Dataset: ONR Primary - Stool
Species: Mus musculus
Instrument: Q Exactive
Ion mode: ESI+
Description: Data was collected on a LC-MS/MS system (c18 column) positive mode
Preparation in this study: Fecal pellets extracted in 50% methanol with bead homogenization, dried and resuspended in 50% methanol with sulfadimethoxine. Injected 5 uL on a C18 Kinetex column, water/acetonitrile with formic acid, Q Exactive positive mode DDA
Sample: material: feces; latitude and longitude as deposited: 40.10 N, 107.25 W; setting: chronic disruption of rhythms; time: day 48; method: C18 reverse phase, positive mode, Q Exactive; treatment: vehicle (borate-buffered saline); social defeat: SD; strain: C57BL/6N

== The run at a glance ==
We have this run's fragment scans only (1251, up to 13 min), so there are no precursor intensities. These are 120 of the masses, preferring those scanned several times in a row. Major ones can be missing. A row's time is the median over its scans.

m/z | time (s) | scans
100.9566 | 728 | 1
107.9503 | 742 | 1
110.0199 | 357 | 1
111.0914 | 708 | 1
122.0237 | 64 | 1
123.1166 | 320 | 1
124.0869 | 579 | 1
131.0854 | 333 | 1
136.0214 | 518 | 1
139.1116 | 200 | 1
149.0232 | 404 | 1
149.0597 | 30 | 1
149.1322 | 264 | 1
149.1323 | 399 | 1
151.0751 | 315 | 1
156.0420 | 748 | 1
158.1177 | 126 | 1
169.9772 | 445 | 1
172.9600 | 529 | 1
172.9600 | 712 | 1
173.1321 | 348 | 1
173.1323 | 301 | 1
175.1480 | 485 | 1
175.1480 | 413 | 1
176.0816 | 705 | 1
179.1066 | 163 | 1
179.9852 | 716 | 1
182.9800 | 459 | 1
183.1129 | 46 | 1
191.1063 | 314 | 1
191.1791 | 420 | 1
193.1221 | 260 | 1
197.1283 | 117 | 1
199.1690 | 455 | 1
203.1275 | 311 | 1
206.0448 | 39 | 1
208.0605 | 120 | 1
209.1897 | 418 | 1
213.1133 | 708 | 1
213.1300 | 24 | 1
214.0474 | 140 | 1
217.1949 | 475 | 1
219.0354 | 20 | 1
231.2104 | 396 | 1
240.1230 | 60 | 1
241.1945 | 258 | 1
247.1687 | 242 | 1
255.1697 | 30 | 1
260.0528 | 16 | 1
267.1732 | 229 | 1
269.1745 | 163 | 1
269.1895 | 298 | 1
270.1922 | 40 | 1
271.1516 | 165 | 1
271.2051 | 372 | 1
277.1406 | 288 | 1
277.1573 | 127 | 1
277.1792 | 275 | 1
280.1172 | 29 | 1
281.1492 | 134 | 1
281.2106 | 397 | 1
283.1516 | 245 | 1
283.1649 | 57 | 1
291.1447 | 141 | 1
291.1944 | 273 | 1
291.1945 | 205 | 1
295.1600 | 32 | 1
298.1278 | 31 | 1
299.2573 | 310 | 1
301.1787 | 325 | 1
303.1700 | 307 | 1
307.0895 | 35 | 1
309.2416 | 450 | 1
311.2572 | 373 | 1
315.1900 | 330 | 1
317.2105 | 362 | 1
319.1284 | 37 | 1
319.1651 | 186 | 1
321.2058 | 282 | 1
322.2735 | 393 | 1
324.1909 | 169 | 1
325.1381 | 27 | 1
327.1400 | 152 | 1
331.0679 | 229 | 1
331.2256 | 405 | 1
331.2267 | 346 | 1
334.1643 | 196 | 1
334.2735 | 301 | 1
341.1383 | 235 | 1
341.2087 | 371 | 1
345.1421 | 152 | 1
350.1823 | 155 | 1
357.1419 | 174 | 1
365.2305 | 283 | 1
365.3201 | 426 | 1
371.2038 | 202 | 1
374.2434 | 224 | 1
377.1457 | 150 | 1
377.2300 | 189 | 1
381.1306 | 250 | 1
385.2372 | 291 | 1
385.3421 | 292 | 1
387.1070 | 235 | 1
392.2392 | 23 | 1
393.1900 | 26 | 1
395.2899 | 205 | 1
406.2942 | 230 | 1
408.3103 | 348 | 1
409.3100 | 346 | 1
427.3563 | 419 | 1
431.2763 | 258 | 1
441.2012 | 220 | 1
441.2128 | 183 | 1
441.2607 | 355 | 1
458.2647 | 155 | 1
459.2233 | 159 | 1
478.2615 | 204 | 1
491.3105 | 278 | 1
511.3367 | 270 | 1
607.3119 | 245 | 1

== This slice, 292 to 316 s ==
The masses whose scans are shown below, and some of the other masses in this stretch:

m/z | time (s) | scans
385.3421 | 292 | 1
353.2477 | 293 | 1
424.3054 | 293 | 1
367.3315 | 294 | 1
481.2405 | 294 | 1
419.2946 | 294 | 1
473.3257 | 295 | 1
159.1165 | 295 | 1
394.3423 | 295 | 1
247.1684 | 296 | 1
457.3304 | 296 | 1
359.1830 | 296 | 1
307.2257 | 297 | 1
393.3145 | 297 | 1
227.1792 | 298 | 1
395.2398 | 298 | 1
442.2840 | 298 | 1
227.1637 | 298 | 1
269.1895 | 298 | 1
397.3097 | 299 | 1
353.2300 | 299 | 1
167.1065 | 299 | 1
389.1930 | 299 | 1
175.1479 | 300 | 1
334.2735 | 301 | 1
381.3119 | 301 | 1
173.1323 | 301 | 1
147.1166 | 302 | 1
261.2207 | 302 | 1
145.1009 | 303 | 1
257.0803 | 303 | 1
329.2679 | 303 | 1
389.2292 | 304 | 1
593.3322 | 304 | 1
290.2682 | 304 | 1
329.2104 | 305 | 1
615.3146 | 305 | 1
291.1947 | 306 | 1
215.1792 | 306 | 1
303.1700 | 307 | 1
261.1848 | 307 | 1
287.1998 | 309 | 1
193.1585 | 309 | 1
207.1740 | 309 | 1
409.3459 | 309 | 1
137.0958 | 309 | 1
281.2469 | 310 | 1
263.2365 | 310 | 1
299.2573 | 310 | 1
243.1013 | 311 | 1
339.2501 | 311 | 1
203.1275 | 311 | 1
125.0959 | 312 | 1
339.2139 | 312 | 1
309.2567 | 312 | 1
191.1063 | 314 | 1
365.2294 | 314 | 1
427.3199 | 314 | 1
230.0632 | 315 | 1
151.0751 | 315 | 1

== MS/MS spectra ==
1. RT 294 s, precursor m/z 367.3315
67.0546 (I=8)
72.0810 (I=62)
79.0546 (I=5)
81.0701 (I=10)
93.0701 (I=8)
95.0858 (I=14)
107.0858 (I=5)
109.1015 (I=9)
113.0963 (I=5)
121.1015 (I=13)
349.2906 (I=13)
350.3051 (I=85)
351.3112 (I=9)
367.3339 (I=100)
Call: Ion formula C22H43N2O2+; adduct and structure open.
Fragment ions: 367.3339 C22H43N2O2+ precursor | 350.3051 C22H40NO2+ (loss of NH3) | 121.1015 C9H13+ | 113.0963 C7H13O+ | 109.1015 C8H13+ | 107.0858 C8H11+ | 95.0858 C7H11+ | 93.0701 C7H9+ | 81.0701 C6H9+ | 79.0546 C6H7+ | 72.0810 C4H10N+ | 67.0546 C5H7+

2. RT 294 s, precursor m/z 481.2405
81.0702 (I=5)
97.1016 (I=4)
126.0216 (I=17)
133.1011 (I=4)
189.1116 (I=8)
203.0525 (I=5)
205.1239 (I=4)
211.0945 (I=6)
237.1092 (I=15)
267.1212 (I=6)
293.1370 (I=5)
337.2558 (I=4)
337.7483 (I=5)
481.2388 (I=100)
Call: By mass alone: 133.1011 C10H13+, 97.1016 C7H13+, 81.0702 C6H9+.

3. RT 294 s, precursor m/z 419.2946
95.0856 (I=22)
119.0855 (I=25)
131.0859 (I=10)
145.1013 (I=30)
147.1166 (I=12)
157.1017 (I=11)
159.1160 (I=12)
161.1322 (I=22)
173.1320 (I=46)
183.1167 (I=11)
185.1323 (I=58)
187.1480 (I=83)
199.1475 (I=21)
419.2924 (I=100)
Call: Ion formula C29H39O2+; adduct and structure open.
Fragment ions: 419.2924 C29H39O2+ precursor | 199.1475 C15H19+ | 187.1480 C14H19+ | 185.1323 C14H17+ | 183.1167 C14H15+ | 173.1320 C13H17+ | 161.1322 C12H17+ | 159.1160 C12H15+ | 157.1017 C12H13+ | 147.1166 C11H15+ | 145.1013 C11H13+ | 131.0859 C10H11+ | 119.0855 C9H11+ | 95.0856 C7H11+

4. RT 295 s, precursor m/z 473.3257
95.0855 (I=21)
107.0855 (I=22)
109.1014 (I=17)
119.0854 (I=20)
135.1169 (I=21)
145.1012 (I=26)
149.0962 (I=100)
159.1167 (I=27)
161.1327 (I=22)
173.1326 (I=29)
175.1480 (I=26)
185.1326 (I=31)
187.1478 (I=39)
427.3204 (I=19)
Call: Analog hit: Asiatic Acid | CC1CCC2(C(=O)O)CCC3(C)C(=CCC4C5(C)CC(O)C(O)C(C)(CO)C5CCC43C)C2C1C | [M+H-H2O]+ | delta +1.9793 | +O -CH2. That gives C29H45O5+. The scaffold is a hypothesis.
Fragment ions: 427.3204 C28H43O3+ (loss of CH2O2) | 187.1478 C14H19+ | 175.1480 C13H19+ | 173.1326 C13H17+ | 161.1327 C12H17+ | 159.1167 C12H15+ | 149.0962 C10H13O+ | 145.1012 C11H13+ | 135.1169 C10H15+ | 119.0854 C9H11+ | 109.1014 C8H13+ | 107.0855 C8H11+ | 95.0855 C7H11+

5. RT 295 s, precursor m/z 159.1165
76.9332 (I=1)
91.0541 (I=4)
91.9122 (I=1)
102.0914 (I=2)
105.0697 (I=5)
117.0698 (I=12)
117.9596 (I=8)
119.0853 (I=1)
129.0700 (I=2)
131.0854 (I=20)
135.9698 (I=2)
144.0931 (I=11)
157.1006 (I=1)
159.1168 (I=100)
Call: Ion formula C12H15+; adduct and structure open.
Fragment ions: 159.1168 C12H15+ precursor | 144.0931 C11H12+• | 131.0854 C10H11+ (loss of C2H4) | 129.0700 C10H9+ (loss of C2H6) | 119.0853 C9H11+ (loss of C3H4) | 117.0698 C9H9+ (loss of C3H6) | 105.0697 C8H9+ (loss of C4H6) | 91.0541 C7H7+ (loss of C5H8)

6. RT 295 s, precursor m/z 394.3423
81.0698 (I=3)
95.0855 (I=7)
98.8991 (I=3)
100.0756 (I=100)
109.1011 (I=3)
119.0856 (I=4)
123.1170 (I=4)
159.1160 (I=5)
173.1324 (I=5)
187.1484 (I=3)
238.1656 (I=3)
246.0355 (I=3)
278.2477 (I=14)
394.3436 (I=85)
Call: Ion C23H44N3O2+, likely [M+H]+ of C23H43N3O2; structure open.
Ranked candidates for C23H43N3O2 [M+H]+: 0.15 CCCCCC=CCC=CCCCC(=O)NCCCCNCCCNC(C)=O (in silico) | 0.85 not listed
Fragment ions: 394.3436 C23H44N3O2+ precursor | 278.2477 C18H32NO+ (loss of C5H12N2O) | 173.1324 C13H17+ | 159.1160 C12H15+ | 100.0756 C5H10NO+ | 95.0855 C7H11+

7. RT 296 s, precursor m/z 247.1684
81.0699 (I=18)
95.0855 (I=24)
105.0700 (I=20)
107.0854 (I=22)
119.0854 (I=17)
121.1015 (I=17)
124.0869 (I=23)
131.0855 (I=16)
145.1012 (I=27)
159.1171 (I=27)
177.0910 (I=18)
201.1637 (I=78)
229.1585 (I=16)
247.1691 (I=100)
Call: Ion formula C16H23O2+; adduct and structure open.
Fragment ions: 247.1691 C16H23O2+ precursor | 229.1585 C16H21O+ (loss of H2O) | 201.1637 C15H21+ (loss of CH2O2) | 177.0910 C11H13O2+ (loss of C5H10) | 159.1171 C12H15+ (loss of C4H8O2) | 145.1012 C11H13+ (loss of C5H10O2) | 131.0855 C10H11+ (loss of C6H12O2) | 121.1015 C9H13+ (loss of C7H10O2) | 119.0854 C9H11+ (loss of C7H12O2) | 107.0854 C8H11+ (loss of C8H12O2) | 105.0700 C8H9+ (loss of C8H14O2) | 95.0855 C7H11+ (loss of C9H12O2) | 81.0699 C6H9+ (loss of C10H14O2)

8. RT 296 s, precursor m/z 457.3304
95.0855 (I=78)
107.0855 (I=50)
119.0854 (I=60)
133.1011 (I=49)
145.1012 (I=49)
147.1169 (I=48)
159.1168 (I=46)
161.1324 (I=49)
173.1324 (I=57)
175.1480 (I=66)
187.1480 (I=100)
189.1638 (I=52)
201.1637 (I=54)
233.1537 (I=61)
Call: Level 3: related to the [M+H-H2O]+ ion of Asiatic Acid, CC1CCC2(C(=O)O)CCC3(C)C(=CCC4C5(C)CC(O)C(O)C(C)(CO)C5CCC43C)C2C1C, with -CH2 (-14.0157 Da). That gives C29H45O4+. The scaffold is a hypothesis.
Fragment ions: 233.1537 C15H21O2+ | 201.1637 C15H21+ | 189.1638 C14H21+ | 187.1480 C14H19+ | 175.1480 C13H19+ | 173.1324 C13H17+ | 161.1324 C12H17+ | 159.1168 C12H15+ | 147.1169 C11H15+ | 145.1012 C11H13+ | 133.1011 C10H13+ | 119.0854 C9H11+ | 107.0855 C8H11+ | 95.0855 C7H11+

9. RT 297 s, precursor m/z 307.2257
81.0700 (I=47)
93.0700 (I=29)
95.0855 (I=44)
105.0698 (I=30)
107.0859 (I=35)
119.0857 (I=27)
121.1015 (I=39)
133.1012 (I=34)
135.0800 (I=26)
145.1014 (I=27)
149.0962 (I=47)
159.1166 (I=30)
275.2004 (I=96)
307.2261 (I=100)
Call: Ion formula C19H31O3+; adduct and structure open.
Ranked candidates for C19H30O3 [M+H]+: 0.10 CCC=CCC1C(=O)C=CC1CCCCCCCC(=O)OC | 0.90 not listed
Fragment ions: 307.2261 C19H31O3+ precursor | 275.2004 C18H27O2+ (loss of CH4O) | 159.1166 C12H15+ (loss of C7H16O3) | 149.0962 C10H13O+ (loss of C9H18O2) | 145.1014 C11H13+ (loss of C8H18O3) | 135.0800 C9H11O+ (loss of C10H20O2) | 133.1012 C10H13+ (loss of C9H18O3) | 121.1015 C9H13+ (loss of C10H18O3) | 119.0857 C9H11+ (loss of C10H20O3) | 107.0859 C8H11+ | 105.0698 C8H9+ | 95.0855 C7H11+ | 93.0700 C7H9+ | 81.0700 C6H9+

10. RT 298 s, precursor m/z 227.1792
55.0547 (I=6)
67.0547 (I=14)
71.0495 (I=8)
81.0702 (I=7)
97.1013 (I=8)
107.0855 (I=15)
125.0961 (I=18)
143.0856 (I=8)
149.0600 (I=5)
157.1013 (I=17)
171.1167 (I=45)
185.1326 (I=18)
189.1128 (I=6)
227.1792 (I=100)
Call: Ion formula C17H23+; adduct and structure open.
Ranked candidates for C17H24O [M+H-H2O]+: 0.07 heptadeca-1,9-dien-11,13-diyn-8-ol, C=CCCCCCC(O)C=CC#CC#CCCC | 0.07 Cc1ccc2c(c1)CCC(C)(O)CCC1(C)CC21 | 0.86 not listed
Fragment ions: 227.1792 C17H23+ precursor | 185.1326 C14H17+ (loss of C3H6) | 171.1167 C13H15+ (loss of C4H8) | 157.1013 C12H13+ (loss of C5H10) | 143.0856 C11H11+ (loss of C6H12) | 107.0855 C8H11+ (loss of C9H12) | 97.1013 C7H13+ (loss of C10H10) | 81.0702 C6H9+ (loss of C11H14) | 67.0547 C5H7+ (loss of C12H16) | 55.0547 C4H7+ (loss of C13H16)

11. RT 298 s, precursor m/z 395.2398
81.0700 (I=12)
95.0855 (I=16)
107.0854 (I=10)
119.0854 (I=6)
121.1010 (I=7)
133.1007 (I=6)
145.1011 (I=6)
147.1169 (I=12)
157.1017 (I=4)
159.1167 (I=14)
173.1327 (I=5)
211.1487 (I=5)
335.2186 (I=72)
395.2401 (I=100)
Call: Ion C20H36NaO6+, likely [M+Na]+ of C20H36O6; structure open.
Fragment ions: 395.2401 C20H36NaO6+ precursor | 335.2186 C18H32NaO4+ (loss of C2H4O2) | 211.1487 C16H19+ | 173.1327 C13H17+ | 159.1167 C12H15+ | 157.1017 C12H13+ | 147.1169 C11H15+ | 145.1011 C11H13+ | 133.1007 C10H13+ | 121.1010 C9H13+ | 119.0854 C9H11+ | 107.0854 C8H11+ | 95.0855 C7H11+ | 81.0700 C6H9+

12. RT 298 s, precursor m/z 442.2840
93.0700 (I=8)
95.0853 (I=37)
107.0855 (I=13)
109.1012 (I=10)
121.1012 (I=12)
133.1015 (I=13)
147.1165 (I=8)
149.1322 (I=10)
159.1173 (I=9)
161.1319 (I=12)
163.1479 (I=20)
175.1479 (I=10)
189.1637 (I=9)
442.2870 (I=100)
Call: Ion formula probably C29H36N3O+. A better scan would help confirm this.
Ranked candidates for C29H35N3O [M+H]+: 0.24 CC(C=CC1=C(C)C(n2ccnc2)CCC1(C)C)=CC=CC(C)=CC(=O)Nc1ccccc1 | 0.76 not listed
Fragment ions: 442.2870 C29H36N3O+ precursor | 189.1637 C14H21+ | 175.1479 C13H19+ | 163.1479 C12H19+ | 161.1319 C12H17+ | 159.1173 C12H15+ | 149.1322 C11H17+ | 147.1165 C11H15+ | 133.1015 C10H13+ | 121.1012 C9H13+ | 109.1012 C8H13+ | 107.0855 C8H11+ | 95.0853 C7H11+ | 93.0700 C7H9+

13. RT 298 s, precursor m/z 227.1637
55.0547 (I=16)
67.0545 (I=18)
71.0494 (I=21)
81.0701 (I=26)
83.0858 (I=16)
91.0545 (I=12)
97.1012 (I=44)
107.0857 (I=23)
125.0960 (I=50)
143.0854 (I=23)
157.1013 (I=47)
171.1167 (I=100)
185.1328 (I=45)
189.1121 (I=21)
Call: Ion formula C13H23O3+; adduct and structure open.
Ranked candidates for C13H24O4 [M+H-H2O]+: 0.07 9-[(2-methylpropan-2-yl)oxy]-9-oxononanoic acid, CC(C)(C)OC(=O)CCCCCCCC(=O)O | 0.04 Brassylic acid, O=C(O)CCCCCCCCCCCC(=O)O | 0.89 not listed
Fragment ions: 157.1013 C12H13+ | 143.0854 C11H11+ | 125.0960 C8H13O+ (loss of C5H10O2) | 107.0857 C8H11+ (loss of C5H12O3) | 97.1012 C7H13+ (loss of C6H10O3) | 91.0545 C7H7+ | 83.0858 C6H11+ (loss of C7H12O3) | 81.0701 C6H9+ (loss of C7H14O3) | 71.0494 C4H7O+ (loss of C9H16O2) | 67.0545 C5H7+ (loss of C8H16O3) | 55.0547 C4H7+ (loss of C9H16O3)

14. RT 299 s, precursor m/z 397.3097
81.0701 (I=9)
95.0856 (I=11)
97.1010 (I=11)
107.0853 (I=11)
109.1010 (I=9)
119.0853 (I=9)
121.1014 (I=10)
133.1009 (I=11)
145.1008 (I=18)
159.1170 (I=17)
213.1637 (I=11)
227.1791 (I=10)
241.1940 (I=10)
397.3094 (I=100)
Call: Ion formula C27H41O2+; adduct and structure open. Likely class: Steroids and steroid derivatives.
Fragment ions: 397.3094 C27H41O2+ precursor | 241.1940 C18H25+ (loss of C9H16O2) | 227.1791 C17H23+ (loss of C10H18O2) | 213.1637 C16H21+ (loss of C11H20O2) | 159.1170 C12H15+ | 145.1008 C11H13+ | 133.1009 C10H13+ | 121.1014 C9H13+ | 119.0853 C9H11+ | 109.1010 C8H13+ | 107.0853 C8H11+ | 97.1010 C7H13+ | 95.0856 C7H11+ | 81.0701 C6H9+

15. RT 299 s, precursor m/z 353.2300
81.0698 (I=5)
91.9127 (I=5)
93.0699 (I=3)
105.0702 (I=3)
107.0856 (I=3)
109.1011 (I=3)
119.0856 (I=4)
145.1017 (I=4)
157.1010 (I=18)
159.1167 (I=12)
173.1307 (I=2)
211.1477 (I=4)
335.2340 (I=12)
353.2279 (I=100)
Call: By mass alone: 159.1167 C12H15+, 157.1010 C12H13+, 145.1017 C11H13+, 119.0856 C9H11+, 109.1011 C8H13+, 107.0856 C8H11+, 105.0702 C8H9+, 93.0699 C7H9+, 81.0698 C6H9+.

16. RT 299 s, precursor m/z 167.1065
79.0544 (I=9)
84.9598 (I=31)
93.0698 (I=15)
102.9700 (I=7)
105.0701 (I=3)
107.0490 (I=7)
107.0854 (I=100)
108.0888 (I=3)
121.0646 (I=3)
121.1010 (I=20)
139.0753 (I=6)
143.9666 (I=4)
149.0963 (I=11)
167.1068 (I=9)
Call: Ion formula C10H15O2+; adduct and structure open.
Fragment ions: 167.1068 C10H15O2+ precursor | 149.0963 C10H13O+ (loss of H2O) | 139.0753 C8H11O2+ (loss of C2H4) | 121.1010 C9H13+ (loss of CH2O2) | 107.0854 C8H11+ (loss of C2H4O2) | 107.0490 C7H7O+ (loss of C3H8O) | 93.0698 C7H9+ (loss of C3H6O2) | 79.0544 C6H7+ (loss of C4H8O2)

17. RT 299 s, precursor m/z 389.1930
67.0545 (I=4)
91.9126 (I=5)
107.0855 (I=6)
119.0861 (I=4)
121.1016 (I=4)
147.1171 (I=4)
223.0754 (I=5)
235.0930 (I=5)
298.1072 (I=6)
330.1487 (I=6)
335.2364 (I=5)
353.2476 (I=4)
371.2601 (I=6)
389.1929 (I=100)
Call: Ion formula probably C20H30NaO6+.

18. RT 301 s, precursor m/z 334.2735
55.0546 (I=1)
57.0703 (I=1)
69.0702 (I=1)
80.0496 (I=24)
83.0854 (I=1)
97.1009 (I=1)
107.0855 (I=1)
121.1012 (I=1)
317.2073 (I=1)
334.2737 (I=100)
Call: [M]+ of C21H36NO2; probably 16-pyridin-1-ium-1-ylhexadecanoic acid, O=C(O)CCCCCCCCCCCCCCC[n+]1ccccc1 or a near isomer.
Fragment ions: 334.2737 C21H36NO2+ precursor | 80.0496 C5H6N+ | 69.0702 C5H9+

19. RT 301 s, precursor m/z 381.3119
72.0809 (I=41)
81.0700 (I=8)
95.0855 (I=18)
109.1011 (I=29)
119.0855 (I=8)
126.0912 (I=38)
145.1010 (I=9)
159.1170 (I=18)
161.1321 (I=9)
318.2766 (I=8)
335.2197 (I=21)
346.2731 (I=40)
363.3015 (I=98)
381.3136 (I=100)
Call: Losses from the precursor: H2O to 363.3015. Ranked ion formulas (unconfirmed): C22H41N2O3+, score 0.78. Top candidate: [M+H]+ of C22H40N2O3. Under C22H41N2O3+: fragments: 363.3015 C22H39N2O2+, 346.2731 C22H36NO2+, 161.1321 C12H17+, 159.1170 C12H15+, 145.1010 C11H13+, 126.0912 C7H12NO+, 119.0855 C9H11+, 109.1011 C8H13+, 95.0855 C7H11+, 81.0700 C6H9+, 72.0809 C4H10N+. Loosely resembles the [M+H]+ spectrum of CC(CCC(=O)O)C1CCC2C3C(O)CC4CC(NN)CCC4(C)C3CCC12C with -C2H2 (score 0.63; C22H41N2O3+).

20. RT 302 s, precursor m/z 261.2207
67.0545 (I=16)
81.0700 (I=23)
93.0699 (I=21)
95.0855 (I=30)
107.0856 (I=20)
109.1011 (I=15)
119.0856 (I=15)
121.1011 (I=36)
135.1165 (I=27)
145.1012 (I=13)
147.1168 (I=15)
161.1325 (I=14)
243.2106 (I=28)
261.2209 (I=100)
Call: Tentatively the lipid FA 18:3 (C18H30O2, [M+H-H2O]+).
Fragment ions: 261.2209 C18H29O+ precursor | 243.2106 C18H27+ (loss of H2O) | 161.1325 C12H17+ (loss of C6H12O) | 147.1168 C11H15+ (loss of C7H14O) | 145.1012 C11H13+ (loss of C7H16O) | 135.1165 C10H15+ (loss of C8H14O) | 121.1011 C9H13+ (loss of C9H16O) | 119.0856 C9H11+ (loss of C9H18O) | 109.1011 C8H13+ (loss of C10H16O) | 107.0856 C8H11+ (loss of C10H18O) | 95.0855 C7H11+ (loss of C11H18O) | 93.0699 C7H9+ (loss of C11H20O) | 81.0700 C6H9+ (loss of C12H20O) | 67.0545 C5H7+ (loss of C13H22O)

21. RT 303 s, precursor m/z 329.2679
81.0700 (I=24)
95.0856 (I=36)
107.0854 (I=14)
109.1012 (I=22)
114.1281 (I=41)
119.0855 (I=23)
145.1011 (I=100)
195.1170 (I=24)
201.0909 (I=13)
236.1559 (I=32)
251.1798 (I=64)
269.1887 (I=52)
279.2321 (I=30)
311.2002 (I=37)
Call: Ion formula probably C19H37O4+.

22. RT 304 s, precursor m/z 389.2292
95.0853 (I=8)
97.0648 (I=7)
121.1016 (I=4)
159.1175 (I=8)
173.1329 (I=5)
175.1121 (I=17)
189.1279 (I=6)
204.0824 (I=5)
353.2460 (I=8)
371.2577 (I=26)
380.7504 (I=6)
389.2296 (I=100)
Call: By mass alone: 173.1329 C13H17+, 159.1175 C12H15+, 121.1016 C9H13+, 97.0648 C6H9O+, 95.0853 C7H11+.

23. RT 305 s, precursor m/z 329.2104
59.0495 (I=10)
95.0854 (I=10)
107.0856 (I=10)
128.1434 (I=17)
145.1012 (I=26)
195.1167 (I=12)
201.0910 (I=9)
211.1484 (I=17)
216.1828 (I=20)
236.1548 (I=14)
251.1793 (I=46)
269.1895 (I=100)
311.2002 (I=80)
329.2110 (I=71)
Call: Ion C21H29O3+, likely [M+H]+ of C21H28O3; structure open.
Fragment ions: 329.2110 C21H29O3+ precursor | 311.2002 C21H27O2+ (loss of H2O) | 269.1895 C19H25O+ (loss of C2H4O2) | 251.1793 C19H23+ (loss of C2H6O3) | 211.1484 C16H19+ (loss of C5H10O3) | 201.0910 C13H13O2+ (loss of C8H16O) | 195.1167 C15H15+ (loss of C6H14O3) | 145.1012 C11H13+ (loss of C10H16O3) | 107.0856 C8H11+ | 95.0854 C7H11+ | 59.0495 C3H7O+

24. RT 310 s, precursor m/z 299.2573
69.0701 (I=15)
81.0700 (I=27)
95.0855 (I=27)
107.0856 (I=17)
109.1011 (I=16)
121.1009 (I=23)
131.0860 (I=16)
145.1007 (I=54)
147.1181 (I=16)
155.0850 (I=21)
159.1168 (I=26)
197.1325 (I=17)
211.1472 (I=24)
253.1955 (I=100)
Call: Ion formula C18H35O3+; adduct and structure open.
Ranked candidates for C18H34O3 [M+H]+: 0.09 10-Oxooctadecanoic acid, CCCCCCCCC(=O)CCCCCCCCC(=O)O | 0.06 FA 18:1+1O, CCCCCCCCC1OC1CCCCCCCC(=O)O | 0.85 not listed
Fragment ions: 159.1168 C12H15+ | 145.1007 C11H13+ | 131.0860 C10H11+ | 121.1009 C9H13+ | 109.1011 C8H13+ (loss of C10H22O3) | 107.0856 C8H11+ | 95.0855 C7H11+ | 81.0700 C6H9+ | 69.0701 C5H9+

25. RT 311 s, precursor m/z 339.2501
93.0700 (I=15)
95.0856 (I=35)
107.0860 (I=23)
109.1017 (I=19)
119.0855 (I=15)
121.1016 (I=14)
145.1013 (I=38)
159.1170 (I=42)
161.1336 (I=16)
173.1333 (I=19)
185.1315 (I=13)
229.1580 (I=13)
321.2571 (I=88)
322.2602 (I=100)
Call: Ion formula probably C18H36NaO4+. This spectrum alone may not be enough to confirm it.
Fragment ions: 173.1333 C13H17+ | 159.1170 C12H15+ | 145.1013 C11H13+ | 121.1016 C9H13+ | 119.0855 C9H11+ | 109.1017 C8H13+ | 107.0860 C8H11+ | 95.0856 C7H11+ | 93.0700 C7H9+

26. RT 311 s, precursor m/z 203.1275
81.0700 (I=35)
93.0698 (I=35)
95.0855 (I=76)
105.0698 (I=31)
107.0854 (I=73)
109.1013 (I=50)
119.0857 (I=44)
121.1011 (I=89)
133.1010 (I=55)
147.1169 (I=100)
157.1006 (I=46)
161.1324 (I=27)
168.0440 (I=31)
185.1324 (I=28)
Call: Ion C10H19O4+, likely [M+H]+ of C10H18O4; structure open.
Fragment ions: 121.1011 C9H13+ | 119.0857 C9H11+ | 109.1013 C8H13+ (loss of C2H6O4) | 107.0854 C8H11+ | 105.0698 C8H9+ | 95.0855 C7H11+ (loss of C3H8O4) | 93.0698 C7H9+ | 81.0700 C6H9+ (loss of C4H10O4)

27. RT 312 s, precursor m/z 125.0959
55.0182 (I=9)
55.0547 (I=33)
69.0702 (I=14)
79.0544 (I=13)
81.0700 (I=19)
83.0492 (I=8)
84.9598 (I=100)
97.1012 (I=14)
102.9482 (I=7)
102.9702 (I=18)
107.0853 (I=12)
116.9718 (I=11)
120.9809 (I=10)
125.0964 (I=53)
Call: Ion C8H13O+, likely [M+H]+ of C8H12O; structure open.

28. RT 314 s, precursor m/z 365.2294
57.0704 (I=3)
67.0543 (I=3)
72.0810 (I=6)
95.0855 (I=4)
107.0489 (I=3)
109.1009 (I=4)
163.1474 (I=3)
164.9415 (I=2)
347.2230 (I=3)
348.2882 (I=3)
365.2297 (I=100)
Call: Ion formula probably C19H34NaO5+. Another ion of the same compound would help confirm this.
Fragment ions: 365.2297 C19H34NaO5+ precursor | 163.1474 C12H19+ | 109.1009 C8H13+ | 107.0489 C7H7O+ | 95.0855 C7H11+ | 67.0543 C5H7+ | 57.0704 C4H9+

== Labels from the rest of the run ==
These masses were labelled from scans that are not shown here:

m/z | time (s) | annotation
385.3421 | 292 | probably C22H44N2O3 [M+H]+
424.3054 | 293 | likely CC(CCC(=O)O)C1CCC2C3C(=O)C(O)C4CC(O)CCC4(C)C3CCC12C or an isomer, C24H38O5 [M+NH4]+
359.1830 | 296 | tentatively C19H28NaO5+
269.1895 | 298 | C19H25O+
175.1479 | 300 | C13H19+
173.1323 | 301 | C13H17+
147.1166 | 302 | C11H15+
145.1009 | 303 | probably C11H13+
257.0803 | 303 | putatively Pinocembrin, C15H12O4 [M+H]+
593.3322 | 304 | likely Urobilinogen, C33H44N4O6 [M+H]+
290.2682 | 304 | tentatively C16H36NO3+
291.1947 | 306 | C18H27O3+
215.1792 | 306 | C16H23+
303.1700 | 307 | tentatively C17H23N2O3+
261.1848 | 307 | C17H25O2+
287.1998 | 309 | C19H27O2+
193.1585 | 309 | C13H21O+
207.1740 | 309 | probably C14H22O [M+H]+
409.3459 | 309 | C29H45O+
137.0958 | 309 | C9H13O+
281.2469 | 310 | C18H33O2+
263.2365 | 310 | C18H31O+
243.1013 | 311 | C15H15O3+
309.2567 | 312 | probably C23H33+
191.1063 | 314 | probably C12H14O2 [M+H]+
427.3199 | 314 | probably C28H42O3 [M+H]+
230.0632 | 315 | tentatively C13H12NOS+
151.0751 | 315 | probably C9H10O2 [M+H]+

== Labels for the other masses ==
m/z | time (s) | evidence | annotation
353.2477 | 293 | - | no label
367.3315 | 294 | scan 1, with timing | probably [M+H-H2O]+ of the molecule that gives 385.3421 (C22H44N2O3)
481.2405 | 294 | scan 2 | no label
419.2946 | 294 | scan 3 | C29H39O2+
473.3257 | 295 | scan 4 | C29H45O5+
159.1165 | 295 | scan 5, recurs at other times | C12H15+ (perhaps background, or a peak's tail)
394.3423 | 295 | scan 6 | probably C23H43N3O2 [M+H]+
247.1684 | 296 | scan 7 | C16H23O2+
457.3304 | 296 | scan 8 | C29H45O4+
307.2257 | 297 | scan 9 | C19H31O3+
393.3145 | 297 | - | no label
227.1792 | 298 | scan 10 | C17H23+
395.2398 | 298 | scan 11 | probably C20H36O6 [M+Na]+
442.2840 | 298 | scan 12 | tentatively C29H36N3O+
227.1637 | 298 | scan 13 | C13H23O3+
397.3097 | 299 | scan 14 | C27H41O2+
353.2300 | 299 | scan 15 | no label
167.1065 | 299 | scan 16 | C10H15O2+
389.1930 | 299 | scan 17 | tentatively C20H30NaO6+
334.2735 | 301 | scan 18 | likely 16-pyridin-1-ium-1-ylhexadecanoic acid or an isomer, C21H36NO2 [M]+
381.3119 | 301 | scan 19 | no label
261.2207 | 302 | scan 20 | tentatively FA 18:3, C18H30O2 [M+H-H2O]+
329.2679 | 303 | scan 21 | tentatively C19H37O4+
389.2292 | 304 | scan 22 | no label
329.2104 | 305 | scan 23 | probably C21H28O3 [M+H]+
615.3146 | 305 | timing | probably [M+Na]+ of the molecule that gives 593.3322 (likely Urobilinogen)
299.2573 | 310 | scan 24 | C18H35O3+
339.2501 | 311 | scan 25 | tentatively C18H36NaO4+
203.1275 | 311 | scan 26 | probably C10H18O4 [M+H]+
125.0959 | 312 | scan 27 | probably C8H12O [M+H]+
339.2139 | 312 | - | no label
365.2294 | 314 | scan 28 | tentatively C19H34NaO5+

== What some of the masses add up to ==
- At 292 s, 2 masses probably come from one molecule, C22H44N2O3: 385.3421 [M+H]+ and 367.3315 [M+H-H2O]+.
- At 304 s, 2 masses probably come from one molecule, likely Urobilinogen (C33H44N4O6): 593.3322 [M+H]+ and 615.3146 [M+Na]+.